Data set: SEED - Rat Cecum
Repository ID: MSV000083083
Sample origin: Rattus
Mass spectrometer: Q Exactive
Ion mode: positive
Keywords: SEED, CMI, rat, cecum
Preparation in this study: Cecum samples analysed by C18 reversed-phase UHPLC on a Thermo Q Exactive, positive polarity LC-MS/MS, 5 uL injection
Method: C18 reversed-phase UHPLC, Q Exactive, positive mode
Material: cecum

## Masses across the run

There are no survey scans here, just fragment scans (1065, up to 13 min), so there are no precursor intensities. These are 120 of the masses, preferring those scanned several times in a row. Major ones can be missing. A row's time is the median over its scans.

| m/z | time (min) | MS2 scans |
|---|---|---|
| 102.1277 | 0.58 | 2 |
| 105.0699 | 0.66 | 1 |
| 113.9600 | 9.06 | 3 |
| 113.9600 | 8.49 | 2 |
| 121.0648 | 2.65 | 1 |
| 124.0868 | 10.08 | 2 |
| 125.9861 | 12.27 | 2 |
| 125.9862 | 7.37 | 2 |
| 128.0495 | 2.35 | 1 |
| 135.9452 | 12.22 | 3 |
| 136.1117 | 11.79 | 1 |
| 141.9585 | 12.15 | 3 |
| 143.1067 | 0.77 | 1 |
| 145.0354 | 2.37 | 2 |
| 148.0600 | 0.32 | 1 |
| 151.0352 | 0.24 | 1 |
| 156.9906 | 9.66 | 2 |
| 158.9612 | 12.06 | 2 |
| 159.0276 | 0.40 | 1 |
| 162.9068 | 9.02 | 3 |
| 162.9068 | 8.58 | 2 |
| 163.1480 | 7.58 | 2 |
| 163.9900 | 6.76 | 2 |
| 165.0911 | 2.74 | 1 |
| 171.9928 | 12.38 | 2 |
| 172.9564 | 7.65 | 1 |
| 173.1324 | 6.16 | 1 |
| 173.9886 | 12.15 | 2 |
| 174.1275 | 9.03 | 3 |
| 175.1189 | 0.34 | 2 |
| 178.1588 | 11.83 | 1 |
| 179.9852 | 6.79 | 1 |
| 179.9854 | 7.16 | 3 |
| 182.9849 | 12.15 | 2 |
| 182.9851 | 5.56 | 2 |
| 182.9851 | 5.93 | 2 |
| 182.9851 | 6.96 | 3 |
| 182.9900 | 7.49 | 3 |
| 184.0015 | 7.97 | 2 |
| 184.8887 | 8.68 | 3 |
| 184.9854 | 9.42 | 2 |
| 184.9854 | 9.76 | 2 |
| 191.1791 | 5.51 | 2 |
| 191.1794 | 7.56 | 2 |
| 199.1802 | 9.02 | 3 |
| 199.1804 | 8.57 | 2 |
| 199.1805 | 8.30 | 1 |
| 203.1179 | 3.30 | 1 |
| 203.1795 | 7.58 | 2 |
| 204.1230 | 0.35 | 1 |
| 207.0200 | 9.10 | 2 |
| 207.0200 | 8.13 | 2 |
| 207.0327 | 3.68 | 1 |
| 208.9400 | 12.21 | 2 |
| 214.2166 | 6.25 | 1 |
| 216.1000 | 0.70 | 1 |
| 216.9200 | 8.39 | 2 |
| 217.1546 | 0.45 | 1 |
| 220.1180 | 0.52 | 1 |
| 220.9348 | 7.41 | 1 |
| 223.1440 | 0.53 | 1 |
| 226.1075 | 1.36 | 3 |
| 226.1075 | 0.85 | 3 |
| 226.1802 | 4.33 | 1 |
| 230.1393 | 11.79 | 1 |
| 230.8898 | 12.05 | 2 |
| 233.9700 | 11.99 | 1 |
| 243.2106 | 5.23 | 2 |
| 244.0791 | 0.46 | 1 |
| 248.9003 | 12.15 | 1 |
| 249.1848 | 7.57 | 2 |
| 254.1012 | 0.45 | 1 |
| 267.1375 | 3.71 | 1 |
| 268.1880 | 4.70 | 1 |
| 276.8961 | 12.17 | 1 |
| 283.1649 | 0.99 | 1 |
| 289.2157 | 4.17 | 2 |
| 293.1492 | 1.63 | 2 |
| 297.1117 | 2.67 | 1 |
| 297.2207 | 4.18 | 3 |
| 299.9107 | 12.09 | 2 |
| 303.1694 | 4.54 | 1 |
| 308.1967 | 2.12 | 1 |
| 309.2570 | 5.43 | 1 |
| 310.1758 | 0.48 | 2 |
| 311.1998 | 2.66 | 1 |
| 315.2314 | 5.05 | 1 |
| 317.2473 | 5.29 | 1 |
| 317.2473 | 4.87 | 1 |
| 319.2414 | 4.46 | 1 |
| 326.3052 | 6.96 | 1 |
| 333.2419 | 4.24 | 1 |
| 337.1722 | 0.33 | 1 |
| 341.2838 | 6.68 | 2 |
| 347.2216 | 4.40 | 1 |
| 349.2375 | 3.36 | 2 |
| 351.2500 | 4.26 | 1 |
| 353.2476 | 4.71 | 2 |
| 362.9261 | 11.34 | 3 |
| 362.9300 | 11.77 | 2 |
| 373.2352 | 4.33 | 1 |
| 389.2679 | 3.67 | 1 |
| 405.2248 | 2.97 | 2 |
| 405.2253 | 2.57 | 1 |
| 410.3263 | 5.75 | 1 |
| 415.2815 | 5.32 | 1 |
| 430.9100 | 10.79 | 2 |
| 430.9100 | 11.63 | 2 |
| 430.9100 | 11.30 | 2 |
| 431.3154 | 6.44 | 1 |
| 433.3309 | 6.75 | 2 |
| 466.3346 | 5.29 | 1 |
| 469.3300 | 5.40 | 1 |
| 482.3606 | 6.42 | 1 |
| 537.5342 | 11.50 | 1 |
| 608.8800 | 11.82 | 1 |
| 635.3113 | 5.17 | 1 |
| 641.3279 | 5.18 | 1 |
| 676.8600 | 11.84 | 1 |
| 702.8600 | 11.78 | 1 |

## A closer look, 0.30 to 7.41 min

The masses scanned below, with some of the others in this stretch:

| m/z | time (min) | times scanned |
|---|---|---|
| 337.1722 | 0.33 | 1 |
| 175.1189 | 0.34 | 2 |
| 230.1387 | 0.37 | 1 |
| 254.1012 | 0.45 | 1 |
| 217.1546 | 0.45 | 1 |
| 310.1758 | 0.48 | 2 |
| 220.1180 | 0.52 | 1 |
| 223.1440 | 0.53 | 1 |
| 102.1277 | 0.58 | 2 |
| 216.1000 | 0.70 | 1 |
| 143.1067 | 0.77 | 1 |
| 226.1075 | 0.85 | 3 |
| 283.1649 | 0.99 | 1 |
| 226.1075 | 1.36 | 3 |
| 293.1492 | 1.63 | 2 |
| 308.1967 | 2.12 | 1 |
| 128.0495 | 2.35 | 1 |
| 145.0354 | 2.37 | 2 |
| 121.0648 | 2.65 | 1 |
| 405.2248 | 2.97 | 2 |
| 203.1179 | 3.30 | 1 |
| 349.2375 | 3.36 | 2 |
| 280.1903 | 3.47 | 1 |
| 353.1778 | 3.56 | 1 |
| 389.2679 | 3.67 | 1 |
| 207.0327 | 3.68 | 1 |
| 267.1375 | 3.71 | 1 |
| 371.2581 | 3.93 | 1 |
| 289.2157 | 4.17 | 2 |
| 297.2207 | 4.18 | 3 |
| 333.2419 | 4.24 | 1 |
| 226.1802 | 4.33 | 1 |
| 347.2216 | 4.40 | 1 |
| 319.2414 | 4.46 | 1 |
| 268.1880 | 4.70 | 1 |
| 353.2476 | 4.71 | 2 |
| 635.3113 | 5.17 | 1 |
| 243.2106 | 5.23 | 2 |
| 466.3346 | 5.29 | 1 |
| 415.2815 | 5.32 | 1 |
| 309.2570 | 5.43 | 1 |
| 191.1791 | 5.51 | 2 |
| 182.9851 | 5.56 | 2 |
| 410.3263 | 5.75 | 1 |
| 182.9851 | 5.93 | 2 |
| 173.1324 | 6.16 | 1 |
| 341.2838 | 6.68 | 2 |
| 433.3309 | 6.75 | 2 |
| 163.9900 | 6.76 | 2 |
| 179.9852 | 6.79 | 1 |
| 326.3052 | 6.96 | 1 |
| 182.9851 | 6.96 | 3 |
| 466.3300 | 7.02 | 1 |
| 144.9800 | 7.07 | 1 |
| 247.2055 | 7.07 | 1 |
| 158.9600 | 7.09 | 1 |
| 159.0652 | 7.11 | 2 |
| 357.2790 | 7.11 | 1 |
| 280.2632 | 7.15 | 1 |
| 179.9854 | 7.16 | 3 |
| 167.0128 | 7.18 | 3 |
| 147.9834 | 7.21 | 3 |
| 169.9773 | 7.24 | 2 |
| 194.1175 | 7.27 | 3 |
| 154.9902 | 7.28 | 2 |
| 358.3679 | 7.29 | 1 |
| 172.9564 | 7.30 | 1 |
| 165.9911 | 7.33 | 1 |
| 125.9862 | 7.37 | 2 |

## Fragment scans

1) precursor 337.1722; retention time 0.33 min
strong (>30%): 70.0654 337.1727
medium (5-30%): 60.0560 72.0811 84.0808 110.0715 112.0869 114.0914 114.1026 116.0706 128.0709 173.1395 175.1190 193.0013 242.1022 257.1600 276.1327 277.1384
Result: Likely formula C12H24N4O7 ([M+H]+, ion C12H25N4O7+).
Chance of each structure for C12H24N4O7 [M+H]+: N2-Fructopyranosylarginine, N=C(N)NCCCC(NCC1(O)OCC(O)C(O)C1O)C(=O)O (0.22); NC(N)=NCCCC(NCC(=O)C(O)C(O)C(O)CO)C(=O)O (0.09); NC(N)=NCCCC(NC1C(O)OC(CO)C(O)C1O)C(=O)O (0.05); something else (0.64)
Fragment ions: 70.0654 = C4H8N+; 72.0811 = C4H10N+; 84.0808 = C5H10N+; 110.0715 = C5H8N3+; 112.0869 = C5H10N3+; 114.0914 = C6H12NO+; 114.1026 = C5H12N3+; 116.0706 = C5H10NO2+; 128.0709 = C6H10NO2+; 173.1395 = C7H17N4O+; 175.1190 = C6H15N4O2+; 242.1022 = C11H16NO5+; 257.1600 = C11H21N4O3+ loss of CH4O4; 277.1384 = C11H21N2O6+ loss of CH4N2O; 337.1727 = precursor

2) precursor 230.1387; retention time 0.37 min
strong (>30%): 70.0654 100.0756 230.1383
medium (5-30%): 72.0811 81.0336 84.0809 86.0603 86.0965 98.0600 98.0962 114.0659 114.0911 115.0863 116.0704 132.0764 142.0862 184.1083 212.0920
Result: The ion is C11H20NO4+.
Fragment ions: 70.0654 = C4H8N+; 72.0811 = C4H10N+; 81.0336 = C5H5O+; 84.0809 = C5H10N+; 86.0603 = C4H8NO+; 86.0965 = C5H12N+; 98.0600 = C5H8NO+; 98.0962 = C6H12N+; 100.0756 = C5H10NO+; 114.0911 = C6H12NO+; 116.0704 = C5H10NO2+; 142.0862 = C7H12NO2+ loss of C4H8O2; 230.1383 = precursor

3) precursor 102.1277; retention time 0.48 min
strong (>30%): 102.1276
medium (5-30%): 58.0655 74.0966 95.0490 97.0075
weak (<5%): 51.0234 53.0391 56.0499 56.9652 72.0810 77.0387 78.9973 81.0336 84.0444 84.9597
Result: Likely formula C6H15N ([M+H]+, ion C6H16N+). Class: Organonitrogen compounds.
Chance of each structure for C6H15N [M+H]+: Triethylamine, CCN(CC)CC (0.32); hexylamine, CCCCCCN (0.11); 1,3-Dimethylbutylamine, CC(C)CC(C)N (0.06); something else (0.51)
Fragment ions: 58.0655 = C3H8N+ loss of C3H8; 72.0810 = C4H10N+ loss of C2H6; 74.0966 = C4H12N+ loss of C2H4; 102.1276 = precursor

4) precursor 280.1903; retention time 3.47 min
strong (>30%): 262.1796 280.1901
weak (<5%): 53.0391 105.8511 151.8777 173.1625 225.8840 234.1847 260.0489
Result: The ion is C16H26NO3+.
Fragment ions: 53.0391 = C4H5+; 234.1847 = C15H24NO+ loss of CH2O2; 262.1796 = C16H24NO2+ loss of H2O; 280.1901 = precursor

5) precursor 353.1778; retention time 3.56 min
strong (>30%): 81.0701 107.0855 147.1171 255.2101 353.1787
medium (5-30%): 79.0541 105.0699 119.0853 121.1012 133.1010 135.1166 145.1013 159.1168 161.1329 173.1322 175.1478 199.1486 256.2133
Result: The ion is C19H29O4S+. Class: Steroids and steroid derivatives.
Chance of each structure: 4-androsten-3beta,17beta-diol 17-sulfate, CC12CCC(O)C=C1CCC1C2CCC2(C)C(OS(=O)(=O)O)CCC12 as [M+H-H2O]+ (0.18); CC12C=CCC1C1CC=C3CC(OS(=O)(=O)O)CCC3(C)C1CC2 as [M+H]+ (0.13); epiandrosterone sulfate, CC12CCC3C(CCC4CC(OS(=O)(=O)O)CCC43C)C1CCC2=O as [M+H-H2O]+ (0.09); CC12CCC3C(CC=C4CC(S(=O)(=O)O)CCC43C)C1CCC2=O as [M+H]+ (0.04); something else (0.56)
Fragment ions: 79.0541 = C6H7+; 81.0701 = C6H9+; 105.0699 = C8H9+; 107.0855 = C8H11+; 119.0853 = C9H11+; 121.1012 = C9H13+; 133.1010 = C10H13+; 135.1166 = C10H15+; 145.1013 = C11H13+; 147.1171 = C11H15+; 159.1168 = C12H15+; 161.1329 = C12H17+; 173.1322 = C13H17+; 175.1478 = C13H19+; 199.1486 = C15H19+; 255.2101 = C19H27+ loss of H2O4S; 353.1787 = precursor

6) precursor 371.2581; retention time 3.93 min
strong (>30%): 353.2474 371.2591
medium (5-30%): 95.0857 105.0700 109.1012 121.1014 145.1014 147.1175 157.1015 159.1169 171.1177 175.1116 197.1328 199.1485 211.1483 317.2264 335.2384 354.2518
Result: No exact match. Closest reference: Hyodeoxycholic acid, CC(CCC(=O)O)C1CCC2C3CC(O)C4CC(O)CCC4(C)C3CCC12C ([M+H-H2O]+ 375.2894), shifted by -4.0313 (-H4). Ion formula C24H35O3+. The scaffold is a hypothesis.
Fragment ions: 95.0857 = C7H11+; 105.0700 = C8H9+; 109.1012 = C8H13+; 121.1014 = C9H13+; 145.1014 = C11H13+; 147.1175 = C11H15+; 157.1015 = C12H13+; 159.1169 = C12H15+; 171.1177 = C13H15+; 197.1328 = C15H17+; 199.1485 = C15H19+; 211.1483 = C16H19+; 317.2264 = C24H29+ loss of 3 H2O; 353.2474 = C24H33O2+ loss of H2O; 371.2591 = precursor

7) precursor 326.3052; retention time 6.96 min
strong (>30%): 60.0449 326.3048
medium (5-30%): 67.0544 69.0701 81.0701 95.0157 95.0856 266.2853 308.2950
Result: Likely the lipid Cer 20:0;O2 (C20H41NO3, [M+H-H2O]+).
Fragment ions: 60.0449 = C2H6NO+; 67.0544 = C5H7+; 69.0701 = C5H9+; 81.0701 = C6H9+; 95.0856 = C7H11+; 308.2950 = C20H38NO+ loss of H2O; 326.3048 = precursor

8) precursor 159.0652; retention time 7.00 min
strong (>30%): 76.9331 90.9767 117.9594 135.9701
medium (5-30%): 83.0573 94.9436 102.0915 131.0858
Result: Reads as inorganic or metal-containing ion. This scan alone may not settle the call.

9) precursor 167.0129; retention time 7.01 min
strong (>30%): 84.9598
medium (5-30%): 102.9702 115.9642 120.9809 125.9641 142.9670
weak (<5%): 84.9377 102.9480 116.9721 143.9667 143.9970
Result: Reads as inorganic or metal-containing ion.

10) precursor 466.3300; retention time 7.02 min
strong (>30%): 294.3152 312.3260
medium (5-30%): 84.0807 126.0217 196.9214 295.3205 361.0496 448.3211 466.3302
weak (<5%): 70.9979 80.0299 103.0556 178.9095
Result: Best ion formula, uncertain: C23H49NO6P+. Class: Glycerophospholipids. This scan alone may not settle the call.
Fragment ions: 84.0807 = C5H10N+; 294.3152 = C20H40N+; 312.3260 = C20H42NO+; 466.3302 = precursor

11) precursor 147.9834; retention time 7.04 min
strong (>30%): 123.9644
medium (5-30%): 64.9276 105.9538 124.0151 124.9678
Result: Reads as inorganic or metal-containing ion.

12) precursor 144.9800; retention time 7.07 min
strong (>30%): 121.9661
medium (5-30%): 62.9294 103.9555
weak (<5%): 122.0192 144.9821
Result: Reads as inorganic or metal-containing ion. This scan alone may not settle the call.

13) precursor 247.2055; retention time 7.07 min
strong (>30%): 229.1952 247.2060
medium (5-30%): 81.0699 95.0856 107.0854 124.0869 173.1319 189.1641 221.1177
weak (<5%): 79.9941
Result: The ion is C17H27O+.
Fragment ions: 81.0699 = C6H9+; 95.0856 = C7H11+; 107.0854 = C8H11+; 173.1319 = C13H17+ loss of C4H10O; 189.1641 = C14H21+ loss of C3H6O; 229.1952 = C17H25+ loss of H2O; 247.2060 = precursor

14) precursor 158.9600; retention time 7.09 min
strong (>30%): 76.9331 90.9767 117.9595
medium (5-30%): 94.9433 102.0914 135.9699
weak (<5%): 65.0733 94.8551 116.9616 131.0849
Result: Reads as inorganic or metal-containing ion.

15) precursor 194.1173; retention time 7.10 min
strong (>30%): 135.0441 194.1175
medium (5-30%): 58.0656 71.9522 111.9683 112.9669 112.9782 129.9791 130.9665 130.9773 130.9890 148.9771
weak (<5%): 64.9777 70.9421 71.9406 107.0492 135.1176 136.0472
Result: Likely formula C11H16NO2 ([M]+, ion C11H16NO2+).

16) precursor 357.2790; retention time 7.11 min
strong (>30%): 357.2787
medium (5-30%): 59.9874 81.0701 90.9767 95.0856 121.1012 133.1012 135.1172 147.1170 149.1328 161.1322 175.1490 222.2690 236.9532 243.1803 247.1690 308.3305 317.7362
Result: The ion is C24H37O2+.
Fragment ions: 81.0701 = C6H9+; 95.0856 = C7H11+; 121.1012 = C9H13+; 133.1012 = C10H13+; 135.1172 = C10H15+; 147.1170 = C11H15+; 149.1328 = C11H17+; 161.1322 = C12H17+; 175.1490 = C13H19+; 247.1690 = C16H23O2+; 357.2787 = precursor

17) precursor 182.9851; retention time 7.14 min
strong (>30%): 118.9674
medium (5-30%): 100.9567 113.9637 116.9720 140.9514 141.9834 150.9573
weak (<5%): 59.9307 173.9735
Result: Reads as inorganic or metal-containing ion.

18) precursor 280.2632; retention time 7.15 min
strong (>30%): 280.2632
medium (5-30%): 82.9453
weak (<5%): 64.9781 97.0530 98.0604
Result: Best ion formula, uncertain: C18H34NO+. This scan alone may not settle the call.

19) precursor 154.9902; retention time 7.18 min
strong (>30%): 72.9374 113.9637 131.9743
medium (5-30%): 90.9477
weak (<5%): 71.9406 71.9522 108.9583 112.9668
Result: Reads as inorganic or metal-containing ion.

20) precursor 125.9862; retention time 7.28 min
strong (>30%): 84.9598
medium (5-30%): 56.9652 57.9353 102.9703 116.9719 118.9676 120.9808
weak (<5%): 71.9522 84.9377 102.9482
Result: Reads as inorganic or metal-containing ion.

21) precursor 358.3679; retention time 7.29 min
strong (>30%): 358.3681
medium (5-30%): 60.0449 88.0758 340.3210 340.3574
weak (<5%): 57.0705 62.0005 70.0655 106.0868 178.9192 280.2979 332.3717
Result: The ion is C22H48NO2+. This scan alone may not settle the call.

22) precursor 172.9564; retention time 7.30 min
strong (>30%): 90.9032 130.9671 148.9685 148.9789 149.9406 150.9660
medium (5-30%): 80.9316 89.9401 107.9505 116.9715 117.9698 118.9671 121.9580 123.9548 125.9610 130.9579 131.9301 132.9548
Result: Reads as inorganic or metal-containing ion.

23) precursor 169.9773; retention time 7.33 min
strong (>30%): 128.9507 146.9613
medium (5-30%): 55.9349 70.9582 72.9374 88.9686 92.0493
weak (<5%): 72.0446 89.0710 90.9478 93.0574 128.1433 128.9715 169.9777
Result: Reads as inorganic or metal-containing ion.

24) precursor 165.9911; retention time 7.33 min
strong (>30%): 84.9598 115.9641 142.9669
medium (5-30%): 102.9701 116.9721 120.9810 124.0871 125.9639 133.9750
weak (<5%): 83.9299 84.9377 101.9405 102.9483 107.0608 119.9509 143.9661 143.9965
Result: Reads as inorganic or metal-containing ion.

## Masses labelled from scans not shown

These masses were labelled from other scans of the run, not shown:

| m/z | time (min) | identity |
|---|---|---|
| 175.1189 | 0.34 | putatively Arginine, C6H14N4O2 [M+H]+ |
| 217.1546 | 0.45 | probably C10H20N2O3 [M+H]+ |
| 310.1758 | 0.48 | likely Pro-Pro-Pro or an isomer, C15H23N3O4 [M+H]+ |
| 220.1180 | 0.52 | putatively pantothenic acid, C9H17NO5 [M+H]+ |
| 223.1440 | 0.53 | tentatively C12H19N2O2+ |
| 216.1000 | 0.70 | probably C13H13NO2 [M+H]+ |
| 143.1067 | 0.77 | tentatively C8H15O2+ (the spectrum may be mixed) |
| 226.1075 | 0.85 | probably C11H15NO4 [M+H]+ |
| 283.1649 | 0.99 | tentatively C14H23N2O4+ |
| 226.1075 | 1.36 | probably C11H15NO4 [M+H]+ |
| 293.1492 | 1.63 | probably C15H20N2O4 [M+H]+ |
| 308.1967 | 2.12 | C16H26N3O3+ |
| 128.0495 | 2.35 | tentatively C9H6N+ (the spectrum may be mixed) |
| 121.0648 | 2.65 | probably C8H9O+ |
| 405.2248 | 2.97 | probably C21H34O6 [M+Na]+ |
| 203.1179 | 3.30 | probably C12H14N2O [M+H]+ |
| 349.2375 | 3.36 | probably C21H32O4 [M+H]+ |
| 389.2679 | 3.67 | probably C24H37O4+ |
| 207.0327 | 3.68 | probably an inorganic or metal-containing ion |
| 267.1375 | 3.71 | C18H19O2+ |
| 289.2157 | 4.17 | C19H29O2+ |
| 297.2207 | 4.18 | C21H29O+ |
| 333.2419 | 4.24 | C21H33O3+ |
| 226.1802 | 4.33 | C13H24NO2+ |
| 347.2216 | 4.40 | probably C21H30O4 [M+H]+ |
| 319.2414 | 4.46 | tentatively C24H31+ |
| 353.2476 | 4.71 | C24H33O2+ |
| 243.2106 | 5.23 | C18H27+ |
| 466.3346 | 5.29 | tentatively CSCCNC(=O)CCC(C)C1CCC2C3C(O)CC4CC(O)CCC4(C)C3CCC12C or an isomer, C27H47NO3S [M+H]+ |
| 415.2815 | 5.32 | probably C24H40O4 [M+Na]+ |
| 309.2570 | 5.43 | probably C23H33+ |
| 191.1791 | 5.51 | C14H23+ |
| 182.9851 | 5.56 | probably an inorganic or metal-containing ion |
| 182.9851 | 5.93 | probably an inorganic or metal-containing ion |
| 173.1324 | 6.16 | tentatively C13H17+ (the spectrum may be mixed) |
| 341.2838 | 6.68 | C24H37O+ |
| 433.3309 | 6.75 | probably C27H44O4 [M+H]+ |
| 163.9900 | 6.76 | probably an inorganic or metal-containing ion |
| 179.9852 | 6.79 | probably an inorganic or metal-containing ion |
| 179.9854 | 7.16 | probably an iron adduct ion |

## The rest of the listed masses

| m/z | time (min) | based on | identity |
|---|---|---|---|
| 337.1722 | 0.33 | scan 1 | probably C12H24N4O7 [M+H]+ |
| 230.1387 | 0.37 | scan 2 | C11H20NO4+ |
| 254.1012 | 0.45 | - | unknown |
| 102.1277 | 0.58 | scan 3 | probably C6H15N [M+H]+ |
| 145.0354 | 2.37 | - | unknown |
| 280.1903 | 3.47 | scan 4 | C16H26NO3+ |
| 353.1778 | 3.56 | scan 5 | C19H29O4S+ |
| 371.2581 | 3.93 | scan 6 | C24H35O3+ |
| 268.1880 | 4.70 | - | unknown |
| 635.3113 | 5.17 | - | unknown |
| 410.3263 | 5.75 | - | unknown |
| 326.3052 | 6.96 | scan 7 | likely Cer 20:0;O2, C20H41NO3 [M+H-H2O]+ |
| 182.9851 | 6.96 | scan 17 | probably an inorganic or metal-containing ion |
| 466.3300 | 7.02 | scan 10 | tentatively C23H49NO6P+ |
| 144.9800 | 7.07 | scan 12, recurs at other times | probably an inorganic or metal-containing ion (perhaps background, or a peak's tail) |
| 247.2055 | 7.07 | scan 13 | C17H27O+ |
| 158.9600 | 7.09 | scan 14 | probably an inorganic or metal-containing ion |
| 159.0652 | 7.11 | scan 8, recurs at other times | probably an inorganic or metal-containing ion (perhaps background, or a peak's tail) |
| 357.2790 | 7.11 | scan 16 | C24H37O2+ |
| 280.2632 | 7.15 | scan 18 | tentatively C18H34NO+ |
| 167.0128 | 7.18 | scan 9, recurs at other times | probably an inorganic or metal-containing ion (perhaps background, or a peak's tail) |
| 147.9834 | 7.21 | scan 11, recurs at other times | probably an inorganic or metal-containing ion (perhaps background, or a peak's tail) |
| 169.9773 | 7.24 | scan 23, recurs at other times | probably an inorganic or metal-containing ion (perhaps background, or a peak's tail) |
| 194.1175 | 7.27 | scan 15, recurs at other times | probably C11H16NO2 [M]+ (perhaps background, or a peak's tail) |
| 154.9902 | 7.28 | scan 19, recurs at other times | probably an inorganic or metal-containing ion (perhaps background, or a peak's tail) |
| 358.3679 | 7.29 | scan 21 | probably C22H48NO2+ |
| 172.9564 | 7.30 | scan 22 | probably an inorganic or metal-containing ion |
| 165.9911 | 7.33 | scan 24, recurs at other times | probably an inorganic or metal-containing ion (perhaps background, or a peak's tail) |
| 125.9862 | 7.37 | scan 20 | probably an inorganic or metal-containing ion |